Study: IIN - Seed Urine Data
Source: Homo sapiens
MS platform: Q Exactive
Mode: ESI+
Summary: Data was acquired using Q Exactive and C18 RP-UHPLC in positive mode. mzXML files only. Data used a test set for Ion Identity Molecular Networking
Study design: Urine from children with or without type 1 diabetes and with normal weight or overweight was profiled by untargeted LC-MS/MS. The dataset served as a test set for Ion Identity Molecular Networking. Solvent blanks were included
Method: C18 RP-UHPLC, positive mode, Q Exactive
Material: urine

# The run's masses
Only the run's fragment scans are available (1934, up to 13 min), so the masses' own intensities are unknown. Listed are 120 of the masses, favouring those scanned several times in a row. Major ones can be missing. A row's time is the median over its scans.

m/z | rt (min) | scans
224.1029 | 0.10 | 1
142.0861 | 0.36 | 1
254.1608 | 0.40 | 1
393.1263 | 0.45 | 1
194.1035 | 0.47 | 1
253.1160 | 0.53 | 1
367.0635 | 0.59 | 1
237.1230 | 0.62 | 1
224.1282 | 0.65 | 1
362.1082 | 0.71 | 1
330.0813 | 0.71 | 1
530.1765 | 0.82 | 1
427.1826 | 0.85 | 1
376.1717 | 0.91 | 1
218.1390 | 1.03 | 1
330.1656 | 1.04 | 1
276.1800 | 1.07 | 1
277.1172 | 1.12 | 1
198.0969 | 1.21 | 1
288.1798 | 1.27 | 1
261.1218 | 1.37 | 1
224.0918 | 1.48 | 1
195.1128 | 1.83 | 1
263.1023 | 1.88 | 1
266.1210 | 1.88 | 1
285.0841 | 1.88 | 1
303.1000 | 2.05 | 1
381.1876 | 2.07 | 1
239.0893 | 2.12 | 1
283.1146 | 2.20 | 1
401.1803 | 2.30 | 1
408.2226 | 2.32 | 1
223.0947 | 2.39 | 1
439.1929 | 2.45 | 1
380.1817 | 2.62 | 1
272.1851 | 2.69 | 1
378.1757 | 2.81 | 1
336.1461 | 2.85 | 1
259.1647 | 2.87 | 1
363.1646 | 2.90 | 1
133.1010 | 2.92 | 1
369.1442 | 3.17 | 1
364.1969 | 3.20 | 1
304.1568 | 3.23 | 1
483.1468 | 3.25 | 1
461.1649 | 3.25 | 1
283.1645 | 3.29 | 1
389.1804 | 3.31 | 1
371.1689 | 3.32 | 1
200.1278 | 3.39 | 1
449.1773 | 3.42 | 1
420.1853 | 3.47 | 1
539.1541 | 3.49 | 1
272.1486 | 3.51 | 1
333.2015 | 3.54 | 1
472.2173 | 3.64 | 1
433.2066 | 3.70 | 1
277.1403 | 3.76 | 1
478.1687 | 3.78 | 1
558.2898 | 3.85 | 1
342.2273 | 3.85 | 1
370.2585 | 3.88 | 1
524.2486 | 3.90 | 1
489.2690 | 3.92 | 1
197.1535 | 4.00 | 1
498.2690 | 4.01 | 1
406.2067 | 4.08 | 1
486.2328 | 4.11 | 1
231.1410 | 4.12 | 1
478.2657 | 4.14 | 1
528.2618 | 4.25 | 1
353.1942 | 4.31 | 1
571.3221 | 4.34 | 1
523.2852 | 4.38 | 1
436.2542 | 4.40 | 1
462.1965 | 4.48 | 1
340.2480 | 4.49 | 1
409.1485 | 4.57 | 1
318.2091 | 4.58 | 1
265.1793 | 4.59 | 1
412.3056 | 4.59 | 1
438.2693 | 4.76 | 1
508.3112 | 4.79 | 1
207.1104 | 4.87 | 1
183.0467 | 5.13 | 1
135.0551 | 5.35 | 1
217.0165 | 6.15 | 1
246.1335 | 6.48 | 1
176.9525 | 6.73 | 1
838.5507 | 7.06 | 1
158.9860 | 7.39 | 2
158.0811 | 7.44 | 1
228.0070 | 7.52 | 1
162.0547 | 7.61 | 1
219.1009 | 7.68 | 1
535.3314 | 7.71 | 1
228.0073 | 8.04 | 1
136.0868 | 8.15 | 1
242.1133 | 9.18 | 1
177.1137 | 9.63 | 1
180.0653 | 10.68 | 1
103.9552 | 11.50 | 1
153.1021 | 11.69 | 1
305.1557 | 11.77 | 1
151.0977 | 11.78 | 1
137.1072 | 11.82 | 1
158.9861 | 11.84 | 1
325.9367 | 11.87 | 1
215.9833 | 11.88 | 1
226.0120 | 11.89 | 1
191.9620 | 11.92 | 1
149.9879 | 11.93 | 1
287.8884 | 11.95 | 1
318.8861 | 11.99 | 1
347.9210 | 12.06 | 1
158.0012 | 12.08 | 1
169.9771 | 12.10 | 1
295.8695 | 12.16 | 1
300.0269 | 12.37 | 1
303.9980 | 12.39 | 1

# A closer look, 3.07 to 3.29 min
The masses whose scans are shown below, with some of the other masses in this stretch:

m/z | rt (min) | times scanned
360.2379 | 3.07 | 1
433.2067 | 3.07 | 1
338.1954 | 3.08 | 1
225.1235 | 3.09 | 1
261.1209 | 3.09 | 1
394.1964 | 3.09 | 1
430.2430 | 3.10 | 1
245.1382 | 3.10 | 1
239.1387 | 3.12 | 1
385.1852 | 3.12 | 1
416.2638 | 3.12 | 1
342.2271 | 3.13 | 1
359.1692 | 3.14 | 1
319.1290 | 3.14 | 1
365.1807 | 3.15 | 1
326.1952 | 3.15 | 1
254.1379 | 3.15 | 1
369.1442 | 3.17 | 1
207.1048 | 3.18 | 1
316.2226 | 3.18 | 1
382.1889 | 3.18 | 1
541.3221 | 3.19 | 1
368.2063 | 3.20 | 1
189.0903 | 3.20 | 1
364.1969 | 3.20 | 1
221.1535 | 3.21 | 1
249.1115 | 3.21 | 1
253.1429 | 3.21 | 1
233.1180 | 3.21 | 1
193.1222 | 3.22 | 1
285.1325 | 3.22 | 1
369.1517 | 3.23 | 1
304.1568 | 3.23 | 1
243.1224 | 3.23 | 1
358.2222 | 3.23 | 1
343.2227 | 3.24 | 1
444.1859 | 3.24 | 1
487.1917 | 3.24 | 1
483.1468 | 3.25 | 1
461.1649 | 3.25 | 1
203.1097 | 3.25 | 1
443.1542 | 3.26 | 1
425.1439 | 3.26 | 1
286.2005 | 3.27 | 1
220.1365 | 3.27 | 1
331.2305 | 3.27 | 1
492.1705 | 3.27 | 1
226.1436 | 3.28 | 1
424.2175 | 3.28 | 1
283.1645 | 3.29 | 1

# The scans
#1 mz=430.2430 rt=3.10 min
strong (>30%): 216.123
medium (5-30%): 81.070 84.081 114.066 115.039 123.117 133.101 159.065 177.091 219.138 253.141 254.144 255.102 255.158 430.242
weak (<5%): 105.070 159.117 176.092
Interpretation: [M+H]+ of C21H35NO8, probably COC(=O)CCC(=O)OCCN1C(C)(C)CC(OC(=O)CCC(=O)OC)CC1(C)C. A better scan would help confirm this.
Assigned peaks: 81.070 C6H9+; 84.081 C5H10N+ tetrahydropyridinium (piperidine type); 105.070 C8H9+; 115.039 C5H7O3+ (*C(=O)CCC(=O)OC); 123.117 C9H15+; 133.101 C10H13+; 159.065 C7H11O4+ (*CCOC(=O)CCC(=O)OC); 159.117 C12H15+; 176.092 C7H14NO4+; 177.091 C11H13O2+; 216.123 C10H18NO4+; 219.138 C14H19O2+; 430.242 C21H36NO8+ (precursor)
Structure candidates for C21H35NO8 [M+H]+, most likely first: COC(=O)CCC(=O)OCCN1C(C)(C)CC(OC(=O)CCC(=O)OC)CC1(C)C: 73%; other: 27%

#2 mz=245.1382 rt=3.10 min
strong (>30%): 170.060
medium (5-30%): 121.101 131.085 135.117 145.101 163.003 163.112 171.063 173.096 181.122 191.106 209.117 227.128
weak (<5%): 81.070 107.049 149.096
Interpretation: Likely formula C12H20O5 ([M+H]+, ion C12H21O5+). Some main peaks are unassigned, so the spectrum may be mixed.

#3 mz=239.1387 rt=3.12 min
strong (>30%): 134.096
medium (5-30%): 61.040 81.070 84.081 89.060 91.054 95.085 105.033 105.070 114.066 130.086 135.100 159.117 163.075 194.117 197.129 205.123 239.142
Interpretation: Likely formula C12H18N2O3 ([M+H]+, ion C12H19N2O3+). Class: Carboxylic acids and derivatives.
Assigned peaks: 81.070 C6H9+; 84.081 C5H10N+; 91.054 C7H7+; 95.085 C7H11+; 105.033 C7H5O+; 105.070 C8H9+; 130.086 C6H12NO2+; 134.096 C9H12N+; 163.075 C10H11O2+ (loss of C2H8N2O); 194.117 C11H16NO2+ (loss of CH3NO); 197.129 C10H17N2O2+ (loss of C2H2O); 239.142 C12H19N2O3+ (precursor)
Structure candidates for C12H18N2O3 [M+H]+, most likely first: CC(=O)NC(CCCCn1cccc1)C(=O)O (in silico): 20%; other: 80%

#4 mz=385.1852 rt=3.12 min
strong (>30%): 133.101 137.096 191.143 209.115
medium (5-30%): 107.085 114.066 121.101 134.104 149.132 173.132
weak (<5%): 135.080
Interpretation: Likely formula C19H28O8 ([M+H]+, ion C19H29O8+). Class: Fatty Acyls.
Assigned peaks: 107.085 C8H11+; 121.101 C9H13+; 133.101 C10H13+; 135.080 C9H11O+; 137.096 C9H13O+; 149.132 C11H17+; 173.132 C13H17+; 191.143 C13H19O+
Structure candidates for C19H28O8 [M+H]+, most likely first: CC1=CC(=O)CC(C)(C)C1C=CC(C)OC1OC(C(=O)O)C(O)C(O)C1O (in silico): 13%; other: 87%

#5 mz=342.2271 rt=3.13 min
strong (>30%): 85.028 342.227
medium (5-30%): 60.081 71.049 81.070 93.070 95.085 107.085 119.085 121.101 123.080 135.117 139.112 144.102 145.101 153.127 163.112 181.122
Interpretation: Level 3: CAR 11:2;O | C18H31NO5 | [M+H]+.
Assigned peaks: 60.081 C3H10N+; 71.049 C4H7O+; 81.070 C6H9+; 85.028 C4H5O2+; 93.070 C7H9+; 95.085 C7H11+; 107.085 C8H11+; 119.085 C9H11+; 121.101 C9H13+; 123.080 C8H11O+; 135.117 C10H15+; 139.112 C9H15O+; 144.102 C7H14NO2+; 145.101 C11H13+; 153.127 C10H17O+; 163.112 C11H15O+; 181.122 C11H17O2+; 342.227 C18H32NO5+ (precursor)

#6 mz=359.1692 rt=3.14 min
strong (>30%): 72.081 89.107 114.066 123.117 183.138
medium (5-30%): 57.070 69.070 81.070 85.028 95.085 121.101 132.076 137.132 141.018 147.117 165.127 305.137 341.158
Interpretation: Best ion formula, uncertain: C17H27O8+. This spectrum alone may not be enough to confirm it.
Assigned peaks: 57.070 C4H9+; 69.070 C5H9+; 81.070 C6H9+; 85.028 C4H5O2+; 95.085 C7H11+; 121.101 C9H13+; 123.117 C9H15+; 137.132 C10H17+; 141.018 C6H5O4+; 147.117 C11H15+; 165.127 C11H17O+; 183.138 C11H19O2+; 341.158 C17H25O7+ (loss of H2O)

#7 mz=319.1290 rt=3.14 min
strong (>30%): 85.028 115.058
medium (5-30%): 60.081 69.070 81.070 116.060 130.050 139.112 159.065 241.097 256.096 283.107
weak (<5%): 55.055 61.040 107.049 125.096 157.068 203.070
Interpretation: Tentatively 2-[3-(1H-indol-3-yl)propanoylamino]pentanedioic acid, O=C(O)CCC(NC(=O)CCc1c[nH]c2ccccc12)C(=O)O (C16H18N2O5, [M+H]+). A better scan would help confirm this.
Assigned peaks: 55.055 C4H7+; 60.081 C3H10N+; 69.070 C5H9+; 81.070 C6H9+; 85.028 C4H5O2+; 107.049 C7H7O+; 125.096 C8H13O+; 130.050 C5H8NO3+; 139.112 C9H15O+; 159.065 C7H11O4+; 203.070 C12H11O3+; 241.097 C14H13N2O2+ (loss of C2H6O3); 256.096 C15H14NO3+ (loss of CH5NO2); 283.107 C16H15N2O3+ (loss of 2 H2O)
Structure candidates for C16H18N2O5 [M+H]+, most likely first: 2-[3-(1H-indol-3-yl)propanoylamino]pentanedioic acid, O=C(O)CCC(NC(=O)CCc1c[nH]c2ccccc12)C(=O)O: 59%; 2-(3-indol-1-ylpropanoylamino)pentanedioic acid, O=C(O)CCC(NC(=O)CCn1ccc2ccccc21)C(=O)O: 3%; other: 38%

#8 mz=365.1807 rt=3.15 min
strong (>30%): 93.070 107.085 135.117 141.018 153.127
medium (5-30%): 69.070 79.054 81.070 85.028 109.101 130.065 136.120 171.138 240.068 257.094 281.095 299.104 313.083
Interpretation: Likely formula C16H28O9 ([M+H]+, ion C16H29O9+).
Assigned peaks: 69.070 C5H9+; 79.054 C6H7+; 81.070 C6H9+; 85.028 C4H5O2+; 93.070 C7H9+; 107.085 C8H11+; 109.101 C8H13+; 135.117 C10H15+; 141.018 C6H5O4+; 153.127 C10H17O+; 171.138 C10H19O2+

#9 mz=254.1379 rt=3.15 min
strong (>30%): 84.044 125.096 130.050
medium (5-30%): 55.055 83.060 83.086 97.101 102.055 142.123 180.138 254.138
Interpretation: Ion formula C13H20NO4+; adduct and structure open. Class: Carboxylic acids and derivatives.
Assigned peaks: 55.055 C4H7+; 83.086 C6H11+; 84.044 C4H6NO+; 97.101 C7H13+; 102.055 C4H8NO2+; 125.096 C8H13O+; 130.050 C5H8NO3+; 142.123 C8H16NO+; 180.138 C11H18NO+ (loss of C2H2O3); 254.138 C13H20NO4+ (precursor)

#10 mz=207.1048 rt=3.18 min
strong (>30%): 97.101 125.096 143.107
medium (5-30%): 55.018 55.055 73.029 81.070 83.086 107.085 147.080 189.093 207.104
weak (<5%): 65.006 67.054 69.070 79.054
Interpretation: Ion formula C9H19O3S+; adduct and structure open.
Assigned peaks: 55.018 C3H3O+; 55.055 C4H7+; 65.006 CH5OS+; 67.054 C5H7+; 69.070 C5H9+; 73.029 C3H5O2+; 79.054 C6H7+; 81.070 C6H9+; 83.086 C6H11+; 97.101 C7H13+; 107.085 C8H11+; 125.096 C8H13O+; 143.107 C8H15O2+ (loss of CH4OS); 189.093 C9H17O2S+ (loss of H2O); 207.104 C9H19O3S+ (precursor)

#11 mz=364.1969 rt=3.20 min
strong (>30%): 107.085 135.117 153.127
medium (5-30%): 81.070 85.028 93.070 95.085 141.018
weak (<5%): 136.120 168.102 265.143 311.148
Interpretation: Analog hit: 2-(hydroxymethyl)-6-(6-hydroxy-6-methyl-3-propan-2-ylcyclohex-3-en-1-yl)oxyoxane-3,4,5-triol | CC(C)C1=CCC(C)(O)C(OC2OC(CO)C(O)C(O)C2O)C1 | [M+NH4]+ | delta +13.9793 | +O -H2. Likely C16H26O8, observed as [M+NH4]+. The scaffold is a hypothesis.
Assigned peaks: 81.070 C6H9+; 85.028 C4H5O2+; 93.070 C7H9+; 95.085 C7H11+; 107.085 C8H11+; 135.117 C10H15+; 141.018 C6H5O4+; 153.127 C10H17O+

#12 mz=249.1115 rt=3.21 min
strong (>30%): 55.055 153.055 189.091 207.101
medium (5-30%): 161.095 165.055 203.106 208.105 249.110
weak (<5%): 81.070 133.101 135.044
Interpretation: Ion formula C14H17O4+; adduct and structure open.
Assigned peaks: 55.055 C4H7+; 81.070 C6H9+; 133.101 C10H13+; 135.044 C8H7O2+; 153.055 C8H9O3+ (loss of C6H8O); 161.095 C11H13O+ (loss of C3H4O3); 165.055 C9H9O3+ (loss of C5H8O); 189.091 C12H13O2+ (loss of C2H4O2); 203.106 C13H15O2+ (loss of CH2O2); 207.101 C12H15O3+ (loss of C2H2O); 249.110 C14H17O4+ (precursor)

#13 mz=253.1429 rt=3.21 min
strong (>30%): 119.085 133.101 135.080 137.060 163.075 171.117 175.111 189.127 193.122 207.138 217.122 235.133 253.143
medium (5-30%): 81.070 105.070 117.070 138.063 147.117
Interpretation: Ion formula C14H21O4+; adduct and structure open.
Assigned peaks: 81.070 C6H9+; 105.070 C8H9+; 117.070 C9H9+; 119.085 C9H11+; 133.101 C10H13+; 135.080 C9H11O+; 137.060 C8H9O2+; 147.117 C11H15+; 163.075 C10H11O2+ (loss of C4H10O2); 171.117 C13H15+; 175.111 C12H15O+ (loss of C2H6O3); 189.127 C13H17O+ (loss of CH2O2 + H2O); 193.122 C12H17O2+ (loss of C2H4O2); 207.138 C13H19O2+ (loss of CH2O2); 217.122 C14H17O2+ (loss of 2 H2O); 235.133 C14H19O3+ (loss of H2O); 253.143 C14H21O4+ (precursor)

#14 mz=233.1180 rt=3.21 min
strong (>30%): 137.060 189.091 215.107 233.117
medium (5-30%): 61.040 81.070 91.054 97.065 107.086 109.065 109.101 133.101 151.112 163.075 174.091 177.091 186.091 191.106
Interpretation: Likely formula C14H16O3 ([M+H]+, ion C14H17O3+).
Assigned peaks: 81.070 C6H9+; 91.054 C7H7+; 97.065 C6H9O+; 107.086 C8H11+; 109.065 C7H9O+; 109.101 C8H13+; 133.101 C10H13+; 137.060 C8H9O2+ (loss of C6H8O); 151.112 C10H15O+ (loss of C4H2O2); 163.075 C10H11O2+ (loss of C4H6O); 177.091 C11H13O2+ (loss of C3H4O); 189.091 C12H13O2+ (loss of C2H4O); 191.106 C12H15O2+ (loss of C2H2O); 215.107 C14H15O2+ (loss of H2O); 233.117 C14H17O3+ (precursor)

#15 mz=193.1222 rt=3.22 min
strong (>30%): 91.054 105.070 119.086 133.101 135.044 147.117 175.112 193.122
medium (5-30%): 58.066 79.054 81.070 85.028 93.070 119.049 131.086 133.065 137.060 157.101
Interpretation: Ion formula C12H17O2+; adduct and structure open.
Assigned peaks: 79.054 C6H7+; 81.070 C6H9+; 85.028 C4H5O2+; 91.054 C7H7+; 93.070 C7H9+; 105.070 C8H9+ (loss of C4H8O2); 119.049 C8H7O+ (loss of C4H10O); 119.086 C9H11+ (loss of C3H6O2); 131.086 C10H11+ (loss of C2H6O2); 133.065 C9H9O+ (loss of C3H8O); 133.101 C10H13+ (loss of C2H4O2); 135.044 C8H7O2+ (loss of C4H10); 137.060 C8H9O2+ (loss of C4H8); 147.117 C11H15+ (loss of CH2O2); 157.101 C12H13+ (loss of 2 H2O); 175.112 C12H15O+ (loss of H2O); 193.122 C12H17O2+ (precursor)
Structure candidates, most likely first: Jasmonic acid, CCC=CCC1C(=O)CCC1CC(=O)O as [M+H-H2O]+: 27%; CC1(C)C2CC=C(C=CC(=O)O)C1C2 as [M+H]+: 8%; other: 65%

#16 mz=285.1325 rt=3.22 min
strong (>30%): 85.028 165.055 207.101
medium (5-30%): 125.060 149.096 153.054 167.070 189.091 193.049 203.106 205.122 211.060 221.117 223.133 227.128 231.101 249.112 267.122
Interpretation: Likely formula C14H20O6 ([M+H]+, ion C14H21O6+).
Assigned peaks: 85.028 C4H5O2+; 125.060 C7H9O2+; 149.096 C10H13O+; 153.054 C8H9O3+; 165.055 C9H9O3+; 167.070 C9H11O3+; 189.091 C12H13O2+; 203.106 C13H15O2+; 205.122 C13H17O2+ (loss of CH4O4); 207.101 C12H15O3+ (loss of C2H6O3); 211.060 C10H11O5+ (loss of C4H10O); 221.117 C13H17O3+ (loss of CH2O2 + H2O); 223.133 C13H19O3+ (loss of CH2O3); 227.128 C12H19O4+ (loss of C2H2O2); 231.101 C14H15O3+ (loss of 3 H2O); 249.112 C14H17O4+ (loss of 2 H2O); 267.122 C14H19O5+ (loss of H2O)
Structure candidates for C14H20O6 [M+H]+, most likely first: Cc1c(CCCC(C)O)oc(CCC(=O)O)c1C(=O)O: 21%; other: 79%

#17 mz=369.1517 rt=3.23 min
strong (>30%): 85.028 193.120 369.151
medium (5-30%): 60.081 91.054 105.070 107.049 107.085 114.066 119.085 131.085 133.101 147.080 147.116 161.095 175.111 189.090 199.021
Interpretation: Appears at about the same time as scan 11, and together they fit one molecule, C16H26O8, as [M+NH4]+ there and [M+Na]+ here. The ion is then C16H26NaO8+.
Assigned peaks: 85.028 C4H5O2+; 91.054 C7H7+; 105.070 C8H9+; 107.049 C7H7O+; 107.085 C8H11+; 119.085 C9H11+; 131.085 C10H11+; 133.101 C10H13+; 147.080 C10H11O+; 147.116 C11H15+; 161.095 C11H13O+; 175.111 C12H15O+; 189.090 C12H13O2+; 193.120 C10H18NaO2+; 199.021 C6H8NaO6+; 369.151 C16H26NaO8+ (precursor)

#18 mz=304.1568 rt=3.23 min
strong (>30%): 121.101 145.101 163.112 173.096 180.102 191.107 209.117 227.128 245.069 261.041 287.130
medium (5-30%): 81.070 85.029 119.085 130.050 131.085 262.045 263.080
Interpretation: Neutral losses: NH3 to 287.130. Ranked ion formulas (unconfirmed): C14H26NO4S+, score 0.87. Under C14H26NO4S+: assigned ions: 287.130 C14H23O4S+, 227.128 C12H19O4+, 209.117 C12H17O3+, 191.107 C12H15O2+, 180.102 C10H14NO2+, 173.096 C12H13O+, 163.112 C11H15O+, 145.101 C11H13+, 131.085 C10H11+, 121.101 C9H13+, 119.085 C9H11+, 85.029 C4H5O2+, 81.070 C6H9+.

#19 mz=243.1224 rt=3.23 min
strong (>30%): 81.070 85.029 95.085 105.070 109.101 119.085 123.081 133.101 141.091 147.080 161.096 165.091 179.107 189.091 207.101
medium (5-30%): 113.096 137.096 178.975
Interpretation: Likely formula C12H18O5 ([M+H]+, ion C12H19O5+).
Assigned peaks: 81.070 C6H9+; 85.029 C4H5O2+; 95.085 C7H11+; 105.070 C8H9+; 109.101 C8H13+; 113.096 C7H13O+; 119.085 C9H11+; 123.081 C8H11O+; 133.101 C10H13+; 137.096 C9H13O+; 141.091 C8H13O2+; 147.080 C10H11O+; 161.096 C11H13O+; 165.091 C10H13O2+ (loss of C2H6O3); 179.107 C11H15O2+ (loss of CH2O2 + H2O); 189.091 C12H13O2+ (loss of 3 H2O); 207.101 C12H15O3+ (loss of 2 H2O)

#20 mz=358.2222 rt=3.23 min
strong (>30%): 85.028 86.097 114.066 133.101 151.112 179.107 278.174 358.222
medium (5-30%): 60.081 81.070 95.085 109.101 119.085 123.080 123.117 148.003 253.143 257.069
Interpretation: acylcarnitine; CAR 11:2;O2; C18H31NO6; [M+H]+.
Assigned peaks: 60.081 C3H10N+; 81.070 C6H9+; 85.028 C4H5O2+; 86.097 C5H12N+; 95.085 C7H11+; 109.101 C8H13+; 119.085 C9H11+; 123.080 C8H11O+; 123.117 C9H15+; 133.101 C10H13+; 151.112 C10H15O+; 179.107 C11H15O2+; 253.143 C14H21O4+; 278.174 C16H24NO3+; 358.222 C18H32NO6+ (precursor)

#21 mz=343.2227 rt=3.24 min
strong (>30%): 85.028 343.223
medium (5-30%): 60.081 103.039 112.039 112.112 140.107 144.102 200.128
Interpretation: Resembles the [M+H]+ spectrum of CAR 8:1 (m/z 286.2013); the precursor differs by +C2H3NO. So [M+H]+ of C17H30N2O5. Treat the relationship as a lead only.
Assigned peaks: 60.081 C3H10N+; 85.028 C4H5O2+; 112.039 C5H6NO2+; 144.102 C7H14NO2+; 200.128 C10H18NO3+; 343.223 C17H31N2O5+ (precursor)

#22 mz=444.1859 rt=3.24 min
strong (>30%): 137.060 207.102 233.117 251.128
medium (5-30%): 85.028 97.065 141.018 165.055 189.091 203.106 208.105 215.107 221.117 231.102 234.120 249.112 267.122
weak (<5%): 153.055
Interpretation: Likely formula C20H26O10 ([M+NH4]+, ion C20H30NO10+). Class: Organooxygen compounds.
Assigned peaks: 85.028 C4H5O2+; 97.065 C6H9O+; 137.060 C8H9O2+; 141.018 C6H5O4+; 153.055 C8H9O3+; 165.055 C9H9O3+; 189.091 C12H13O2+; 203.106 C13H15O2+; 207.102 C12H15O3+; 215.107 C14H15O2+; 221.117 C13H17O3+; 231.102 C14H15O3+; 233.117 C14H17O3+; 249.112 C14H17O4+; 251.128 C14H19O4+; 267.122 C14H19O5+
Structure candidates for C20H26O10 [M+NH4]+, most likely first: delta-CEHC glucuronide, Cc1cc(OC2OC(C(=O)O)C(O)C(O)C2O)cc2c1OC(C)(CCC(=O)O)CC2: 13%; other: 87%

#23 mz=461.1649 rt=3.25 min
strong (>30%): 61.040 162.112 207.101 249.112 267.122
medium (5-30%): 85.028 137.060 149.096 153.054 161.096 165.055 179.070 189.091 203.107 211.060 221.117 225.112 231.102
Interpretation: Likely formula C20H28O12 ([M+H]+, ion C20H29O12+).
Assigned peaks: 85.028 C4H5O2+; 137.060 C8H9O2+; 149.096 C10H13O+; 153.054 C8H9O3+; 161.096 C11H13O+; 165.055 C9H9O3+; 179.070 C10H11O3+; 189.091 C12H13O2+; 203.107 C13H15O2+; 207.101 C12H15O3+; 211.060 C10H11O5+; 221.117 C13H17O3+; 225.112 C12H17O4+; 231.102 C14H15O3+; 249.112 C14H17O4+; 267.122 C14H19O5+

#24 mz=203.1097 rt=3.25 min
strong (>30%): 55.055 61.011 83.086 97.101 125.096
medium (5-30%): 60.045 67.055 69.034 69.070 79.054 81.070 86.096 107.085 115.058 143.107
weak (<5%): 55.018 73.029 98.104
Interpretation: Ion formula C10H19O2S+; adduct and structure open.
Assigned peaks: 55.018 C3H3O+; 55.055 C4H7+; 61.011 C2H5S+; 67.055 C5H7+; 69.034 C4H5O+; 69.070 C5H9+; 73.029 C3H5O2+; 79.054 C6H7+; 81.070 C6H9+; 83.086 C6H11+; 97.101 C7H13+; 107.085 C8H11+; 115.058 C6H11S+ (loss of C4H8O2); 125.096 C8H13O+ (loss of C2H6OS); 143.107 C8H15O2+ (loss of C2H4S)

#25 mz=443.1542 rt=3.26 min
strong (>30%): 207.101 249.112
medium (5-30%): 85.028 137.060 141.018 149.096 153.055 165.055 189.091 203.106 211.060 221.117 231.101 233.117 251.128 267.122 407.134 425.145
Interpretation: Appears at about the same time as scan 23, and together they fit one molecule, C20H28O12, as [M+H]+ there and [M+H-H2O]+ here. The ion is then C20H27O11+.
Assigned peaks: 85.028 C4H5O2+; 137.060 C8H9O2+; 141.018 C6H5O4+; 149.096 C10H13O+; 153.055 C8H9O3+; 165.055 C9H9O3+; 189.091 C12H13O2+; 203.106 C13H15O2+; 207.101 C12H15O3+; 211.060 C10H11O5+; 221.117 C13H17O3+; 231.101 C14H15O3+; 233.117 C14H17O3+; 249.112 C14H17O4+; 251.128 C14H19O4+; 267.122 C14H19O5+; 407.134 C20H23O9+ (loss of 2 H2O); 425.145 C20H25O10+ (loss of H2O)

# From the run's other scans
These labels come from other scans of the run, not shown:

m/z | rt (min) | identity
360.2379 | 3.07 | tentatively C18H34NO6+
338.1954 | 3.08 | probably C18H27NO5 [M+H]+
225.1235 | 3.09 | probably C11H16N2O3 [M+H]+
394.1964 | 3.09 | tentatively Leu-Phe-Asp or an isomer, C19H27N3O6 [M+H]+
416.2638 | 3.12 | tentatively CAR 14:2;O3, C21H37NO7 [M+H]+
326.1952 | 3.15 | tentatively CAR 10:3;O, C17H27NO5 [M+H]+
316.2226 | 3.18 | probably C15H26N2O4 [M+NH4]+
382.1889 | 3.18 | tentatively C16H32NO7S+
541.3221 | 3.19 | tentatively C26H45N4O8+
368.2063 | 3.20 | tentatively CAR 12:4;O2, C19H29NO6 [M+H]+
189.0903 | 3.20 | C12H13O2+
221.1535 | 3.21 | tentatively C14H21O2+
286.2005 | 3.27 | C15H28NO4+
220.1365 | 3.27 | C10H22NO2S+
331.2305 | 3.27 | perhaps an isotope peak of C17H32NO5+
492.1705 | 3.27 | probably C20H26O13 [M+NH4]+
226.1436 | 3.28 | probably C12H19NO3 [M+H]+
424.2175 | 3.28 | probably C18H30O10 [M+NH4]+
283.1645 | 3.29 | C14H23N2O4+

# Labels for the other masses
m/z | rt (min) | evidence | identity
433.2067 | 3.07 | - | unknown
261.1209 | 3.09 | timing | probably [M+Na]+ of the molecule that gives 239.1387 (C12H18N2O3)
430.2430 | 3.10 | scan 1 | likely COC(=O)CCC(=O)OCCN1C(C)(C)CC(OC(=O)CCC(=O)OC)CC1(C)C, C21H35NO8 [M+H]+, usually a lab contaminant
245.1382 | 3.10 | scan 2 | probably C12H20O5 [M+H]+ (the spectrum may be mixed)
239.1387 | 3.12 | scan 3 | probably C12H18N2O3 [M+H]+
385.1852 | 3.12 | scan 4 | probably C19H28O8 [M+H]+
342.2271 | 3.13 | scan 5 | CAR 11:2;O, C18H31NO5 [M+H]+
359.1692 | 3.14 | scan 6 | tentatively C17H27O8+
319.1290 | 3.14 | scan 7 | tentatively 2-[3-(1H-indol-3-yl)propanoylamino]pentanedioic acid, C16H18N2O5 [M+H]+
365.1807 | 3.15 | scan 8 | probably C16H28O9 [M+H]+
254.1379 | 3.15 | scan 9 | C13H20NO4+
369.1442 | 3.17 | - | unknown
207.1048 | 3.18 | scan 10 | C9H19O3S+
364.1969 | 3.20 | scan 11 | probably C16H26O8 [M+NH4]+
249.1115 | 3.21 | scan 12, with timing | probably [M+H-2H2O]+ of the molecule that gives 285.1325 (C14H20O6)
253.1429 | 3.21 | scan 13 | C14H21O4+
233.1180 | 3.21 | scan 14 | probably C14H16O3 [M+H]+
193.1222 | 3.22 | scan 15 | C12H17O2+
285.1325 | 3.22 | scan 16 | probably C14H20O6 [M+H]+
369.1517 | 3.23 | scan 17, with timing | probably [M+Na]+ of the molecule that gives 364.1969 (C16H26O8)
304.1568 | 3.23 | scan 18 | unknown
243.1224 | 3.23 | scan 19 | probably C12H18O5 [M+H]+
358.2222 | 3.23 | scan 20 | CAR 11:2;O2, C18H31NO6 [M+H]+
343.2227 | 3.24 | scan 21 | probably C17H30N2O5 [M+H]+
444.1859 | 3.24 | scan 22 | probably C20H26O10 [M+NH4]+
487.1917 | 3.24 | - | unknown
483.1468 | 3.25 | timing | probably [M+Na]+ of the molecule that gives 461.1649 (C20H28O12)
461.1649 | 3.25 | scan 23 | probably C20H28O12 [M+H]+
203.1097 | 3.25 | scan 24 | C10H19O2S+
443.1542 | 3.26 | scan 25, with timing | probably [M+H-H2O]+ of the molecule that gives 461.1649 (C20H28O12)
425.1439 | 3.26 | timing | probably [M+H-2H2O]+ of the molecule that gives 461.1649 (C20H28O12)

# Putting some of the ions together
- At 3.12 min, 2 masses probably come from one molecule, C12H18N2O3: 239.1387 [M+H]+ and 261.1209 [M+Na]+.
- At 3.20 min, 2 masses probably come from one molecule, C16H26O8: 364.1969 [M+NH4]+ and 369.1517 [M+Na]+.
- At 3.22 min, 2 masses probably come from one molecule, C14H20O6: 285.1325 [M+H]+ and 249.1115 [M+H-2H2O]+.
- At 3.25 min, 4 masses probably come from one molecule, C20H28O12: 461.1649 [M+H]+, 483.1468 [M+Na]+, 443.1542 [M+H-H2O]+ and 425.1439 [M+H-2H2O]+.